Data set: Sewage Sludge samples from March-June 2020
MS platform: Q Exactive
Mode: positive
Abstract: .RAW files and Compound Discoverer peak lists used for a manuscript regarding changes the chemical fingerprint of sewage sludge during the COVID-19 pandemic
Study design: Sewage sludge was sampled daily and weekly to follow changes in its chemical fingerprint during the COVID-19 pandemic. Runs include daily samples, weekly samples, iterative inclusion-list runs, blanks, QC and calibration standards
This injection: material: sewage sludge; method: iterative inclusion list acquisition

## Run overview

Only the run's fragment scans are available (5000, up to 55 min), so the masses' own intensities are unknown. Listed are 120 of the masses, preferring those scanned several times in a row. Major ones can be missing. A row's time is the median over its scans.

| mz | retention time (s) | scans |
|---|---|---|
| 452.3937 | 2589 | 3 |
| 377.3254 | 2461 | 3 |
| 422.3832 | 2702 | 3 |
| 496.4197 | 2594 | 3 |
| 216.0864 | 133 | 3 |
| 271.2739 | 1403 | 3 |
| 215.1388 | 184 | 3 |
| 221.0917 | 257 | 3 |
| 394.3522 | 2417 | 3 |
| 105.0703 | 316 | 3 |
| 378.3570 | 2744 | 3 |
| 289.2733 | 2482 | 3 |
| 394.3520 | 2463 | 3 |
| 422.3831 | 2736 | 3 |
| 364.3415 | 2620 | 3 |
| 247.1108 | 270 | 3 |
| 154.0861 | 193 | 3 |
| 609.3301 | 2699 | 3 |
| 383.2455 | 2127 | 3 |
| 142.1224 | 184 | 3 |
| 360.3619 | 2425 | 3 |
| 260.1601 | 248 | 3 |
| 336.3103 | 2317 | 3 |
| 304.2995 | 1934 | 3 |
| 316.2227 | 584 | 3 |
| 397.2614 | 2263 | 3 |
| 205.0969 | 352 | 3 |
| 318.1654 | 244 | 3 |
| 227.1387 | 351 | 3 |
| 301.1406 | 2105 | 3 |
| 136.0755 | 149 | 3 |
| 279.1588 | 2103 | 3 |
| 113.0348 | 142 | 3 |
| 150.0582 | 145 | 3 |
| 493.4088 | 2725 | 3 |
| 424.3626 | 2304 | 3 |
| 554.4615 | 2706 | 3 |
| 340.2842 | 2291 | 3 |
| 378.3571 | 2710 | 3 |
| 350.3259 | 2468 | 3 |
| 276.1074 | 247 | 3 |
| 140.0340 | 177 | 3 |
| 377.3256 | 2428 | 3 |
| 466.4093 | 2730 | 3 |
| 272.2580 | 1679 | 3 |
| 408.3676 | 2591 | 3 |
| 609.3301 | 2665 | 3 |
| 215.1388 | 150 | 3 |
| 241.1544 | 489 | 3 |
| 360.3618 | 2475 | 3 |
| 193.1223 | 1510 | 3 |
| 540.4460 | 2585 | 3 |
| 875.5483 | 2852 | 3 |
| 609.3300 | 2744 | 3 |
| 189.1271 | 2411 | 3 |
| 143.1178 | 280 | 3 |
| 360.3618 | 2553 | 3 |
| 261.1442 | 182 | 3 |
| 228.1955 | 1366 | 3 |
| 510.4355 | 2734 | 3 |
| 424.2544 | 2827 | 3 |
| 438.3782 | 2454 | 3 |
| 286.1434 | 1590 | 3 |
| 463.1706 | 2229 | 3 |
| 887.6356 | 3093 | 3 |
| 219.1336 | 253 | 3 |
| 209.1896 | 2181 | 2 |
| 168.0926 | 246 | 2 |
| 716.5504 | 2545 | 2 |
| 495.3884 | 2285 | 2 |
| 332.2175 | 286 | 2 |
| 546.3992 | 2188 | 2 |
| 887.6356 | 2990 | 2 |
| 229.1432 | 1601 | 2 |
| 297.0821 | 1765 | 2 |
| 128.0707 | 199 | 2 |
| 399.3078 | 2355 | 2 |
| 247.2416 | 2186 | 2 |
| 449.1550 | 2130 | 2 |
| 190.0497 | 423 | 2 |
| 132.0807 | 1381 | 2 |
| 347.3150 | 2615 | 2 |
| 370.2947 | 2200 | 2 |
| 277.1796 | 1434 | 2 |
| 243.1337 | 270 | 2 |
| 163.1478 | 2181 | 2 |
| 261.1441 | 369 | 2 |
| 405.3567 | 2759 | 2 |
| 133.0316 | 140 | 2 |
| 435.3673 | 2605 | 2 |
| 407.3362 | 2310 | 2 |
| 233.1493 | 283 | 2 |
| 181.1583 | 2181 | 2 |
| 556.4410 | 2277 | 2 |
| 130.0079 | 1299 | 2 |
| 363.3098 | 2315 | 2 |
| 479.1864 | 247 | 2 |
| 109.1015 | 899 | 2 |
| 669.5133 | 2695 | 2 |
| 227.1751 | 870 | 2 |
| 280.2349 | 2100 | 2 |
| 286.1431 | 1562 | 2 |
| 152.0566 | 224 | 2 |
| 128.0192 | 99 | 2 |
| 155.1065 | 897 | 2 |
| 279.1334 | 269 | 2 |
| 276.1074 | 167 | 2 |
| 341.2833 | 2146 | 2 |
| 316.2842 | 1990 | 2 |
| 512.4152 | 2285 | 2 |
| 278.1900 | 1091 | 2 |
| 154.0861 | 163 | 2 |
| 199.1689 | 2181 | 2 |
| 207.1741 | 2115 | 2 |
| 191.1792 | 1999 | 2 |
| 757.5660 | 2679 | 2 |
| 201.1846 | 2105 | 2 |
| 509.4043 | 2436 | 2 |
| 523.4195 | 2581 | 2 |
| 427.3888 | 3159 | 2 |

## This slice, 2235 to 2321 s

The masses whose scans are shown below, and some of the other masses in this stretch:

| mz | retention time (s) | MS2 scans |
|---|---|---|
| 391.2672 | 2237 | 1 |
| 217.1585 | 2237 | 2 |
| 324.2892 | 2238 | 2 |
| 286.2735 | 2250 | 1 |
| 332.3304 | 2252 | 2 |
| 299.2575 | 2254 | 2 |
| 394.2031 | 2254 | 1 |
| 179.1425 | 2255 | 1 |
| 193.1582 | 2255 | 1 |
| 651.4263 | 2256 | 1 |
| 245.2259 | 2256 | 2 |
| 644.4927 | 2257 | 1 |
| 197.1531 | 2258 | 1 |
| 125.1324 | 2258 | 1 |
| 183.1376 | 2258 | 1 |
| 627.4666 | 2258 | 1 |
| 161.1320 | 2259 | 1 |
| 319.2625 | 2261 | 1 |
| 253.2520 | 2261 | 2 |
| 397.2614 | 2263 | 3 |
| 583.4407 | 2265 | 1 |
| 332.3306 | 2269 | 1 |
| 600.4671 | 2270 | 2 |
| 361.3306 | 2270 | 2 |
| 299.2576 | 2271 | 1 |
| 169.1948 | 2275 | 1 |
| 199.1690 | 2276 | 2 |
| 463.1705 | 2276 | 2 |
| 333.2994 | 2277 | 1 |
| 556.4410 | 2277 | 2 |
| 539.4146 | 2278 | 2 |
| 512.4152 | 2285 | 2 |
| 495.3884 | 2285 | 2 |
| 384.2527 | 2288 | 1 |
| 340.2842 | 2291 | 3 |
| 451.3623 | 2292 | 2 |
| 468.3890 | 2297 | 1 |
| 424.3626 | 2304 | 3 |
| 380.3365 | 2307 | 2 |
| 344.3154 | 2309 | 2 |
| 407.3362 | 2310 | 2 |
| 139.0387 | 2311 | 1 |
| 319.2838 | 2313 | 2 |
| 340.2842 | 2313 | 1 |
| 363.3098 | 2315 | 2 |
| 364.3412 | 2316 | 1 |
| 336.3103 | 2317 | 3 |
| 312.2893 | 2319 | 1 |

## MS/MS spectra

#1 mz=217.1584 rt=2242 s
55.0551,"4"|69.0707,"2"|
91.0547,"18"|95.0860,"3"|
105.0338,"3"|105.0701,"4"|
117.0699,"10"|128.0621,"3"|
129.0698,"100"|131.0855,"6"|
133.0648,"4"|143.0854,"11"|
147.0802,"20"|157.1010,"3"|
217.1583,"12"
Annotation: Ion formula C15H21O+; adduct and structure open. Confidence 1.00.
Peak formulas, by exact mass:
55.0551 = C4H7+
91.0547 = C7H7+
117.0699 = C9H9+
129.0698 = C10H9+
131.0855 = C10H11+
143.0854 = C11H11+
147.0802 = C10H11O+
217.1583 = C15H21O+ precursor

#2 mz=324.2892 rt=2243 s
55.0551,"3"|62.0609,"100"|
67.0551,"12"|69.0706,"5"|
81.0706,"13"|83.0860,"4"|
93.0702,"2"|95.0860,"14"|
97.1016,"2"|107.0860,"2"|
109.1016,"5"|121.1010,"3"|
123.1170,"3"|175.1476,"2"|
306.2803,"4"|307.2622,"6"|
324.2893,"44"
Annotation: Lipid NAE 18:2 (C20H37NO2, [M+H]+); chains and positions are not fixed. Confidence 0.99.
Peak formulas, by exact mass:
62.0609 = C2H8NO+
67.0551 = C5H7+
69.0706 = C5H9+
81.0706 = C6H9+
95.0860 = C7H11+
109.1016 = C8H13+
324.2893 = C20H38NO2+ precursor

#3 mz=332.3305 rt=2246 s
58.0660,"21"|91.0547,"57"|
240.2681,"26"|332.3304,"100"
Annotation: Benzyl-dimethyl-tetradecylammonium, CCCCCCCCCCCCCC[N+](C)(C)Cc1ccccc1 or a close isomer (C23H42N, [M]+). Confidence 0.97.
Peak formulas, by exact mass:
58.0660 = C3H8N+
91.0547 = C7H7+
332.3304 = C23H42N+ precursor

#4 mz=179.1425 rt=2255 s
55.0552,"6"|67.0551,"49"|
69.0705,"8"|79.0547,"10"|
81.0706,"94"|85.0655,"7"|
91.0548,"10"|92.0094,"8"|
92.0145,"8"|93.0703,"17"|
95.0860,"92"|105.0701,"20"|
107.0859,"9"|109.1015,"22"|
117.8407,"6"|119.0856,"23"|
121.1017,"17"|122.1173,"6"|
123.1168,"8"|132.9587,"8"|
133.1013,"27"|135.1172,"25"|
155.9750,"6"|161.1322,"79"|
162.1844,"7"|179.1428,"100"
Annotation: Ion formula C12H19O+; adduct and structure open. Confidence 1.00.
Peak formulas, by exact mass:
55.0552 = C4H7+
67.0551 = C5H7+
69.0705 = C5H9+
79.0547 = C6H7+
81.0706 = C6H9+
85.0655 = C5H9O+
91.0548 = C7H7+
93.0703 = C7H9+
95.0860 = C7H11+
105.0701 = C8H9+
107.0859 = C8H11+
109.1015 = C8H13+
119.0856 = C9H11+
121.1017 = C9H13+
123.1168 = C9H15+
133.1013 = C10H13+
135.1172 = C10H15+
161.1322 = C12H17+
179.1428 = C12H19O+ precursor

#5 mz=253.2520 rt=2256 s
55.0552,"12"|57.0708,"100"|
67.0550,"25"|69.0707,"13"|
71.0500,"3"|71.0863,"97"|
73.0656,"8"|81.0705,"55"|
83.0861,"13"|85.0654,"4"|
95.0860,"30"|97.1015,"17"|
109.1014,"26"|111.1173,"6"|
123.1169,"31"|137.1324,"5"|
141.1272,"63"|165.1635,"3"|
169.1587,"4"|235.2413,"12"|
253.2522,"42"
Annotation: Ion formula C17H33O+; adduct and structure open. Confidence 1.00.
Peak formulas, by exact mass:
55.0552 = C4H7+
57.0708 = C4H9+
67.0550 = C5H7+
69.0707 = C5H9+
71.0863 = C5H11+
73.0656 = C4H9O+
81.0705 = C6H9+
83.0861 = C6H11+
95.0860 = C7H11+
97.1015 = C7H13+
109.1014 = C8H13+
111.1173 = C8H15+
123.1169 = C9H15+
137.1324 = C10H17+
141.1272 = C9H17O+
169.1587 = C11H21O+
253.2522 = C17H33O+ precursor

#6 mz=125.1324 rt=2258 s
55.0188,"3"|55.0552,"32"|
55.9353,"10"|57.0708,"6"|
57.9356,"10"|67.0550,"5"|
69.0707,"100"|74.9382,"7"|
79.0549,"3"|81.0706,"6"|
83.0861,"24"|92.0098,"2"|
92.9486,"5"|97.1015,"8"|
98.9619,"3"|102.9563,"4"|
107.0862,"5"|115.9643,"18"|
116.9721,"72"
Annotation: Ion formula C9H17+; adduct and structure open. Confidence 0.92.
Peak formulas, by exact mass:
55.0552 = C4H7+
57.0708 = C4H9+
67.0550 = C5H7+
69.0707 = C5H9+
81.0706 = C6H9+
83.0861 = C6H11+
97.1015 = C7H13+

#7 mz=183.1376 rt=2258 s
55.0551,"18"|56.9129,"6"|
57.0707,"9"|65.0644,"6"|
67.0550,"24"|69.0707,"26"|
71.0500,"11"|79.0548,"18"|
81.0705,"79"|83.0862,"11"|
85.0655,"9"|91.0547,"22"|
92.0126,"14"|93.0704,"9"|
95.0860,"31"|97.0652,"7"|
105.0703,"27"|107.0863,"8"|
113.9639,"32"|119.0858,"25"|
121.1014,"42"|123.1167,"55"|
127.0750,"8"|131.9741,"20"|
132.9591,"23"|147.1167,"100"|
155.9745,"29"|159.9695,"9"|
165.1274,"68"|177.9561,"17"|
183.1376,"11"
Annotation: Ion formula C11H19O2+; adduct and structure open. Confidence 1.00.
Peak formulas, by exact mass:
55.0551 = C4H7+
57.0707 = C4H9+
67.0550 = C5H7+
69.0707 = C5H9+
71.0500 = C4H7O+
79.0548 = C6H7+
81.0705 = C6H9+
83.0862 = C6H11+
85.0655 = C5H9O+
91.0547 = C7H7+
93.0704 = C7H9+
95.0860 = C7H11+
97.0652 = C6H9O+
105.0703 = C8H9+
107.0863 = C8H11+
119.0858 = C9H11+
121.1014 = C9H13+
123.1167 = C9H15+
127.0750 = C7H11O2+
147.1167 = C11H15+
165.1274 = C11H17O+
183.1376 = C11H19O2+ precursor
Ranked candidates:
6-(3-hexenyl)tetrahydro-2H-pyran-2-one, CCC=CCCC1CCCC(=O)O1 as [M+H]+: 11%
CC(O)CCCCCC1CCC(=O)O1 as [M+H-H2O]+ (in silico): 8%
4-Hydroxy-4-methyl-7-decenoic acid gamma-lactone, CCC=CCCC1(C)CCC(=O)O1 as [M+H]+: 3%
other: 78%

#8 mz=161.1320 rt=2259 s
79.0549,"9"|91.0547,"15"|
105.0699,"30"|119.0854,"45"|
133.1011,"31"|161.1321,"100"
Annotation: Ion formula C12H17+; adduct and structure open. Confidence 1.00.
Peak formulas, by exact mass:
79.0549 = C6H7+
91.0547 = C7H7+
105.0699 = C8H9+
119.0854 = C9H11+
133.1011 = C10H13+
161.1321 = C12H17+ precursor
Ranked candidates for C12H18O [M+H-H2O]+:
1-ethenyl-2-methyl-5-prop-1-en-2-ylcyclohex-2-en-1-ol, C=CC1(O)CC(C(=C)C)CC=C1C: 14%
CC1(C)C2CC=C(C3(O)CC3)C1C2: 14%
3-(6,6-dimethyl-2-bicyclo[3.1.1]hept-2-enyl)prop-2-en-1-ol, CC1(C)C2CC=C(C=CCO)C1C2: 7%
2-ethenyl-6-ethylidenebicyclo[2.2.2]octan-2-ol, C=CC1(O)CC2CCC1C(=CC)C2: 7%
other: 58%

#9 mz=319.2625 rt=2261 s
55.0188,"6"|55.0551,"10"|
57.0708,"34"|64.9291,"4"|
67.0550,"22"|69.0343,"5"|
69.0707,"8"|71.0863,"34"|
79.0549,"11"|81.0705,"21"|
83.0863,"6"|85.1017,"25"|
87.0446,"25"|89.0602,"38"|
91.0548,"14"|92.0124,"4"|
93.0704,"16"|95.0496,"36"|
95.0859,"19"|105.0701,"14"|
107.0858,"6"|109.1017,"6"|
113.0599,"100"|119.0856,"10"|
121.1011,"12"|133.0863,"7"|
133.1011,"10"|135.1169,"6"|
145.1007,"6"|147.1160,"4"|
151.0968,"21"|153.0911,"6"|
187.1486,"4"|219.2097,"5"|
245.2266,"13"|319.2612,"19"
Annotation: Ion formula C21H35O2+; adduct and structure open. Confidence 0.98.
Peak formulas, by exact mass:
55.0188 = C3H3O+
55.0551 = C4H7+
57.0708 = C4H9+
67.0550 = C5H7+
69.0343 = C4H5O+
69.0707 = C5H9+
71.0863 = C5H11+
79.0549 = C6H7+
81.0705 = C6H9+
83.0863 = C6H11+
85.1017 = C6H13+
87.0446 = C4H7O2+
91.0548 = C7H7+
93.0704 = C7H9+
95.0496 = C6H7O+
95.0859 = C7H11+
105.0701 = C8H9+
107.0858 = C8H11+
109.1017 = C8H13+
113.0599 = C6H9O2+
119.0856 = C9H11+
121.1011 = C9H13+
133.1011 = C10H13+
135.1169 = C10H15+
145.1007 = C11H13+
153.0911 = C9H13O2+
187.1486 = C14H19+
245.2266 = C18H29+
319.2612 = C21H35O2+ precursor

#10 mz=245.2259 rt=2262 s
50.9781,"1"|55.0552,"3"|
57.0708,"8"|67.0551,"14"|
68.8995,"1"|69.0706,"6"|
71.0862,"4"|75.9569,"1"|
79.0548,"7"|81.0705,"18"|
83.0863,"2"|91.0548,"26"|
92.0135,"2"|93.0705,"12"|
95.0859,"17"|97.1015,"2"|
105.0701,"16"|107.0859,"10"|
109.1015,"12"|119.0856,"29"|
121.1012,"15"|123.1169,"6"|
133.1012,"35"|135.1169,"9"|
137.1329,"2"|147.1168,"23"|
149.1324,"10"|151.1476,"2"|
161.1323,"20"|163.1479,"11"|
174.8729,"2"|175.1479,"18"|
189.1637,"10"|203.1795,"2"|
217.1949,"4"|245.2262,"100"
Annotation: Ion formula C18H29+; adduct and structure open. Confidence 1.00.
Peak formulas, by exact mass:
55.0552 = C4H7+
57.0708 = C4H9+
67.0551 = C5H7+
69.0706 = C5H9+
71.0862 = C5H11+
79.0548 = C6H7+
81.0705 = C6H9+
83.0863 = C6H11+
91.0548 = C7H7+
93.0705 = C7H9+
95.0859 = C7H11+
97.1015 = C7H13+
105.0701 = C8H9+
107.0859 = C8H11+
109.1015 = C8H13+
119.0856 = C9H11+
121.1012 = C9H13+
123.1169 = C9H15+
133.1012 = C10H13+
135.1169 = C10H15+
137.1329 = C10H17+
147.1168 = C11H15+
149.1324 = C11H17+
151.1476 = C11H19+
161.1323 = C12H17+
163.1479 = C12H19+
175.1479 = C13H19+
189.1637 = C14H21+
203.1795 = C15H23+
217.1949 = C16H25+
245.2262 = C18H29+ precursor

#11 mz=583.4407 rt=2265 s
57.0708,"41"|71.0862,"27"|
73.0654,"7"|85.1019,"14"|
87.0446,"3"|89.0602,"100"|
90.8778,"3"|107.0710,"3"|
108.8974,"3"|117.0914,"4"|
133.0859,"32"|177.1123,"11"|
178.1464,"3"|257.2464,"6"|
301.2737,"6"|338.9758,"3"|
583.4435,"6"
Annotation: Likely Polidocanol, CCCCCCCCCCCCOCCOCCOCCOCCOCCOCCOCCOCCOCCO or a close isomer (C30H62O10, [M+H]+). Confidence 0.86.
Peak formulas, by exact mass:
57.0708 = C4H9+
71.0862 = C5H11+
73.0654 = C4H9O+
85.1019 = C6H13+
89.0602 = C4H9O2+
133.0859 = C6H13O3+
177.1123 = C8H17O4+
301.2737 = C18H37O3+
583.4435 = C30H63O10+ precursor

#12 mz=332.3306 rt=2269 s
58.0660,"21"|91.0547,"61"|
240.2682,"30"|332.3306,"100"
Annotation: Benzyl-dimethyl-tetradecylammonium, CCCCCCCCCCCCCC[N+](C)(C)Cc1ccccc1 or a close isomer (C23H42N, [M]+). Confidence 0.97.
Peak formulas, by exact mass:
58.0660 = C3H8N+
91.0547 = C7H7+
332.3306 = C23H42N+ precursor

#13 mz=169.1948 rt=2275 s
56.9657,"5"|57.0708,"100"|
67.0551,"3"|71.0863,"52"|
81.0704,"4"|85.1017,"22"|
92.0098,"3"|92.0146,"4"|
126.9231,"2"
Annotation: Ion formula C12H25+; adduct and structure open. Confidence 0.99.
Peak formulas, by exact mass:
57.0708 = C4H9+
71.0863 = C5H11+
85.1017 = C6H13+

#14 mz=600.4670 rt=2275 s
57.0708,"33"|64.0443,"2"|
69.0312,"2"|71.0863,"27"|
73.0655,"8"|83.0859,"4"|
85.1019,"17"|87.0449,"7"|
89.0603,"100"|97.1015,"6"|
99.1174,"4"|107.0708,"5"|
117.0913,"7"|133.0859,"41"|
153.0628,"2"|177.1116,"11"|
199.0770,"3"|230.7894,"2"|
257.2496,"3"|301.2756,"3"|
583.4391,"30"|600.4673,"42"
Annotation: Appears at about the same time as scan 11, and the two masses fit one molecule, C30H62O10, as [M+H]+ there and [M+NH4]+ here. [M+NH4]+, C30H62O10, C(COCCOCCOCCOCCO)OCCOCCOCCOCCOCCCCCCCCCCCC, Polidocanol [level 2] Chain, branch and double-bond positions are not determined.
Peak formulas, by exact mass:
57.0708 = C4H9+
71.0863 = C5H11+
73.0655 = C4H9O+
85.1019 = C6H13+
89.0603 = C4H9O2+
117.0913 = C6H13O2+
133.0859 = C6H13O3+
301.2756 = C18H37O3+
600.4673 = C30H66NO10+ precursor

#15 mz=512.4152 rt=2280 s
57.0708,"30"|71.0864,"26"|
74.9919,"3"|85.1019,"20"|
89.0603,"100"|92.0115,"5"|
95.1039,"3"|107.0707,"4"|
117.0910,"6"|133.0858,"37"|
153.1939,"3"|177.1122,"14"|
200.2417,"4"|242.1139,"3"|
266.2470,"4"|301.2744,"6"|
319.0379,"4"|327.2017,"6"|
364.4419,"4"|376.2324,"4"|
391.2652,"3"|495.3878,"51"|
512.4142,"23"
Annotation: [M+NH4]+ of C26H54O8; a weak lead is Dodecylheptaglycol, CCCCCCCCCCCCOCCOCCOCCOCCOCCOCCOCCO or something close to it. Confidence 0.63.
Peak formulas, by exact mass:
57.0708 = C4H9+
71.0864 = C5H11+
85.1019 = C6H13+
89.0603 = C4H9O2+
117.0910 = C6H13O2+
133.0858 = C6H13O3+
177.1122 = C8H17O4+
327.2017 = C14H31O8+
512.4142 = C26H58NO8+ precursor

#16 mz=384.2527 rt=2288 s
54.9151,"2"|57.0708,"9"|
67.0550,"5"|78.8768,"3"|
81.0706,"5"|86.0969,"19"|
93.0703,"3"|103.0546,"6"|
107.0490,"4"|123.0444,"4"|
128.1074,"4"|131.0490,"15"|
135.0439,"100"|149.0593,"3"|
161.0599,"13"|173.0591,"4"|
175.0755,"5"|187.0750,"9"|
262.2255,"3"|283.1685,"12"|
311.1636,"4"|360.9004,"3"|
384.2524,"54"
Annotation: Neutral formula C24H33NO3 ([M+H]+); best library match guineensine, SMILES CC(C)CNC(=O)C=CC=CCCCCCCC=Cc1ccc2c(c1)OCO2. Branching and double-bond position are not determined by this spectrum.
Peak formulas, by exact mass:
57.0708 = C4H9+
67.0550 = C5H7+
86.0969 = C5H12N+
123.0444 = C7H7O2+
128.1074 = C7H14NO+
131.0490 = C9H7O+
135.0439 = C8H7O2+
149.0593 = C9H9O2+
161.0599 = C10H9O2+
175.0755 = C11H11O2+
187.0750 = C12H11O2+
384.2524 = C24H34NO3+ precursor

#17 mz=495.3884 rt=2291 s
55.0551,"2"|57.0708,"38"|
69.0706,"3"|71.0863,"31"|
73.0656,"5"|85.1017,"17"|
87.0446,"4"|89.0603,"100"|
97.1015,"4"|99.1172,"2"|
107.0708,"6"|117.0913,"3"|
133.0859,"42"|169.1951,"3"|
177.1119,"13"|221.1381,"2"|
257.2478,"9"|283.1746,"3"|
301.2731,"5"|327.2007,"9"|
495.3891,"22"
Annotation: Comes out with scan 15, and together they fit one molecule, C26H54O8, as [M+NH4]+ there and [M+H]+ here. That would make the ion C26H55O8+.
Peak formulas, by exact mass:
57.0708 = C4H9+
71.0863 = C5H11+
73.0656 = C4H9O+
85.1017 = C6H13+
89.0603 = C4H9O2+
107.0708 = C4H11O3+
133.0859 = C6H13O3+
177.1119 = C8H17O4+
257.2478 = C16H33O2+
495.3891 = C26H55O8+ precursor
Ranked candidates for C26H54O8 [M+H]+:
Dodecylheptaglycol, CCCCCCCCCCCCOCCOCCOCCOCCOCCOCCOCCO: 50%
other: 50%

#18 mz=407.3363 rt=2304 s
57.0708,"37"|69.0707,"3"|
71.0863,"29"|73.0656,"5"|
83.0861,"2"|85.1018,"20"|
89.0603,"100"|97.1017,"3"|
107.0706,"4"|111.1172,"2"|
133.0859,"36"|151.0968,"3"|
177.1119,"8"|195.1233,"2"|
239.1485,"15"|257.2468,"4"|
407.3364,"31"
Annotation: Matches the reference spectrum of Laureth-5. Formula C22H46O6, ion [M+H]+, structure C(CCCCCCCCCC)COCCOCCOCCOCCOCCO. Branching and double-bond position are not determined by this spectrum.
Peak formulas, by exact mass:
57.0708 = C4H9+
69.0707 = C5H9+
71.0863 = C5H11+
73.0656 = C4H9O+
83.0861 = C6H11+
85.1018 = C6H13+
97.1017 = C7H13+
111.1172 = C8H15+
151.0968 = C6H15O4+
195.1233 = C8H19O5+
407.3364 = C22H47O6+ precursor

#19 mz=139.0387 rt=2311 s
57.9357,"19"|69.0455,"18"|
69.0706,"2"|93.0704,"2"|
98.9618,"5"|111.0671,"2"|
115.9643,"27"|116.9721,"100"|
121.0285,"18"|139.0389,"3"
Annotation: Ion formula probably C7H7O3+. Some main peaks are unassigned, so the spectrum may be mixed.

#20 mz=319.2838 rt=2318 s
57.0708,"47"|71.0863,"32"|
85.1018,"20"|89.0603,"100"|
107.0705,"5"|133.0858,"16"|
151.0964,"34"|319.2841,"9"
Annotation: Neutral formula C18H38O4 ([M+H]+); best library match Triethylene Glycol Monododecyl Ether, SMILES CCCCCCCCCCCCOCCOCCOCCO. Chain, branch and double-bond positions are not determined.
Peak formulas, by exact mass:
57.0708 = C4H9+
71.0863 = C5H11+
85.1018 = C6H13+
107.0705 = C4H11O3+
151.0964 = C6H15O4+
319.2841 = C18H39O4+ precursor

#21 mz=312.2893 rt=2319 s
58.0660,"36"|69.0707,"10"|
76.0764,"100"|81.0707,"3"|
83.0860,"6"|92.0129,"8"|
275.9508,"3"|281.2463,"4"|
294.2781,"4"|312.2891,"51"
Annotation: C19H38NO2+; most likely C19H37NO2 as [M+H]+. No structure assigned. Confidence 0.96.
Peak formulas, by exact mass:
58.0660 = C3H8N+
69.0707 = C5H9+
76.0764 = C3H10NO+
83.0860 = C6H11+
312.2891 = C19H38NO2+ precursor

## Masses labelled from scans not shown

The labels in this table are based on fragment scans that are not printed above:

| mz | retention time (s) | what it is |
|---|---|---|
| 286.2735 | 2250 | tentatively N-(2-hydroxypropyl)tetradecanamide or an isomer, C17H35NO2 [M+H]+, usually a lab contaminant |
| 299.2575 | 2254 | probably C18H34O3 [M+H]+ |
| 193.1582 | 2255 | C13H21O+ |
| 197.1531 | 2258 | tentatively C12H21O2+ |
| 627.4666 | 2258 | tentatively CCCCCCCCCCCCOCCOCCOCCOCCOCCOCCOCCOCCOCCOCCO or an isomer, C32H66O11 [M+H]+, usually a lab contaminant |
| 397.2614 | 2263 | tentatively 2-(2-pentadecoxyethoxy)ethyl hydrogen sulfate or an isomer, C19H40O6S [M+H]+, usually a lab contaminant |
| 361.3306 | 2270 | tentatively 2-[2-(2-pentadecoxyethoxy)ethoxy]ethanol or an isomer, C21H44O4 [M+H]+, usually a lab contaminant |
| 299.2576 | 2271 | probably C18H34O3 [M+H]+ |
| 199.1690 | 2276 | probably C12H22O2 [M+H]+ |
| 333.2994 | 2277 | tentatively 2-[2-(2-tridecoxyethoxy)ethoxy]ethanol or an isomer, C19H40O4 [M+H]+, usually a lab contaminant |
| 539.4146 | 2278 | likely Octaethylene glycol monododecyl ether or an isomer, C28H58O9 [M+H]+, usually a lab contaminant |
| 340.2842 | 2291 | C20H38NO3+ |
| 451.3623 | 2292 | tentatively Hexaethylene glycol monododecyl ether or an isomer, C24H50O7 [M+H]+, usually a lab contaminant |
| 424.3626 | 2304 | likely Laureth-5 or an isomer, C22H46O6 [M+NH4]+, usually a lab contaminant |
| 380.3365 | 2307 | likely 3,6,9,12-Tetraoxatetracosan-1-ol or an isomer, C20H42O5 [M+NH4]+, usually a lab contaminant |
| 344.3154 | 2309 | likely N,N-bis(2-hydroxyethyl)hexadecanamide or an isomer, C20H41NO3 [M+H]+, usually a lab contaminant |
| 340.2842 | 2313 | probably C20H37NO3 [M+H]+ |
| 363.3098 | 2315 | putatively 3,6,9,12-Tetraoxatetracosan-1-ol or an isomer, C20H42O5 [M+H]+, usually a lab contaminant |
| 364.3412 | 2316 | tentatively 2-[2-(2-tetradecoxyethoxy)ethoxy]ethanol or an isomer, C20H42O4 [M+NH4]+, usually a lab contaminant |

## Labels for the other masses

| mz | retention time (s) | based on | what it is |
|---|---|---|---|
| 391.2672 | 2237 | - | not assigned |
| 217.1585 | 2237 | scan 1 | C15H21O+ |
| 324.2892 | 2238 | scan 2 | NAE 18:2, C20H37NO2 [M+H]+ |
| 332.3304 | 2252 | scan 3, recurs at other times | Benzyl-dimethyl-tetradecylammonium or an isomer, C23H42N [M]+, usually a lab contaminant (perhaps background, or a peak's tail) |
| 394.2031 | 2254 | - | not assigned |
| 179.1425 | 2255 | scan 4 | C12H19O+ |
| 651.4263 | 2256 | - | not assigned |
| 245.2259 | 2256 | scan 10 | C18H29+ |
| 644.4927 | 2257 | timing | probably [M+NH4]+ of the molecule that gives 627.4666 (tentatively CCCCCCCCCCCCOCCOCCOCCOCCOCCOCCOCCOCCOCCOCCO or an isomer), usually a lab contaminant |
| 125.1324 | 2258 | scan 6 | C9H17+ |
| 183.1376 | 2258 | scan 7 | C11H19O2+ |
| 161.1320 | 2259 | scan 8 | C12H17+ |
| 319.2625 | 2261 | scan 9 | C21H35O2+ |
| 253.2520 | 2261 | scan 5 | C17H33O+ |
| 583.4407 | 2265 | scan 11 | likely Polidocanol or an isomer, C30H62O10 [M+H]+, usually a lab contaminant |
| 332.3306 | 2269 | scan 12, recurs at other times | Benzyl-dimethyl-tetradecylammonium or an isomer, C23H42N [M]+, usually a lab contaminant (perhaps background, or a peak's tail) |
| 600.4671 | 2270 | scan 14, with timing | probably [M+NH4]+ of the molecule that gives 583.4407 (likely Polidocanol or an isomer), usually a lab contaminant |
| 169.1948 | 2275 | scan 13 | C12H25+ |
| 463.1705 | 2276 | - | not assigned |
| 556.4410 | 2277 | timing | probably [M+NH4]+ of the molecule that gives 539.4146 (likely Octaethylene glycol monododecyl ether or an isomer), usually a lab contaminant |
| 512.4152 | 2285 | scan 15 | tentatively Dodecylheptaglycol or an isomer, C26H54O8 [M+NH4]+, usually a lab contaminant |
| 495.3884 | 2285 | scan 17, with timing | probably [M+H]+ of the molecule that gives 512.4152 (tentatively Dodecylheptaglycol or an isomer), usually a lab contaminant |
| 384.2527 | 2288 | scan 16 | putatively guineensine or an isomer, C24H33NO3 [M+H]+ |
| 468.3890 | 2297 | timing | probably [M+NH4]+ of the molecule that gives 451.3623 (tentatively Hexaethylene glycol monododecyl ether or an isomer), usually a lab contaminant |
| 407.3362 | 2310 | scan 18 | putatively Laureth-5 or an isomer, C22H46O6 [M+H]+, usually a lab contaminant |
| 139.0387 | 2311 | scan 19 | tentatively C7H7O3+ (the spectrum may be mixed) |
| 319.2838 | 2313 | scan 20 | putatively Triethylene Glycol Monododecyl Ether or an isomer, C18H38O4 [M+H]+, usually a lab contaminant |
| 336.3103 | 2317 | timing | probably [M+NH4]+ of the molecule that gives 319.2838 (putatively Triethylene Glycol Monododecyl Ether or an isomer), usually a lab contaminant |
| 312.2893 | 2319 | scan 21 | probably C19H37NO2 [M+H]+ |

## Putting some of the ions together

- At 2258 s, 2 masses probably come from one molecule, tentatively CCCCCCCCCCCCOCCOCCOCCOCCOCCOCCOCCOCCOCCOCCO or an isomer (C32H66O11), usually a lab contaminant: 627.4666 [M+H]+ and 644.4927 [M+NH4]+.
- At 2265 s, 2 masses probably come from one molecule, likely Polidocanol or an isomer (C30H62O10), usually a lab contaminant: 583.4407 [M+H]+ and 600.4671 [M+NH4]+.
- At 2278 s, 2 masses probably come from one molecule, likely Octaethylene glycol monododecyl ether or an isomer (C28H58O9), usually a lab contaminant: 539.4146 [M+H]+ and 556.4410 [M+NH4]+.
- At 2285 s, 2 masses probably come from one molecule, tentatively Dodecylheptaglycol or an isomer (C26H54O8), usually a lab contaminant: 512.4152 [M+NH4]+ and 495.3884 [M+H]+.
- At 2292 s, 2 masses probably come from one molecule, tentatively Hexaethylene glycol monododecyl ether or an isomer (C24H50O7), usually a lab contaminant: 451.3623 [M+H]+ and 468.3890 [M+NH4]+.
- At 2313 s, 2 masses probably come from one molecule, putatively Triethylene Glycol Monododecyl Ether or an isomer (C18H38O4), usually a lab contaminant: 319.2838 [M+H]+ and 336.3103 [M+NH4]+.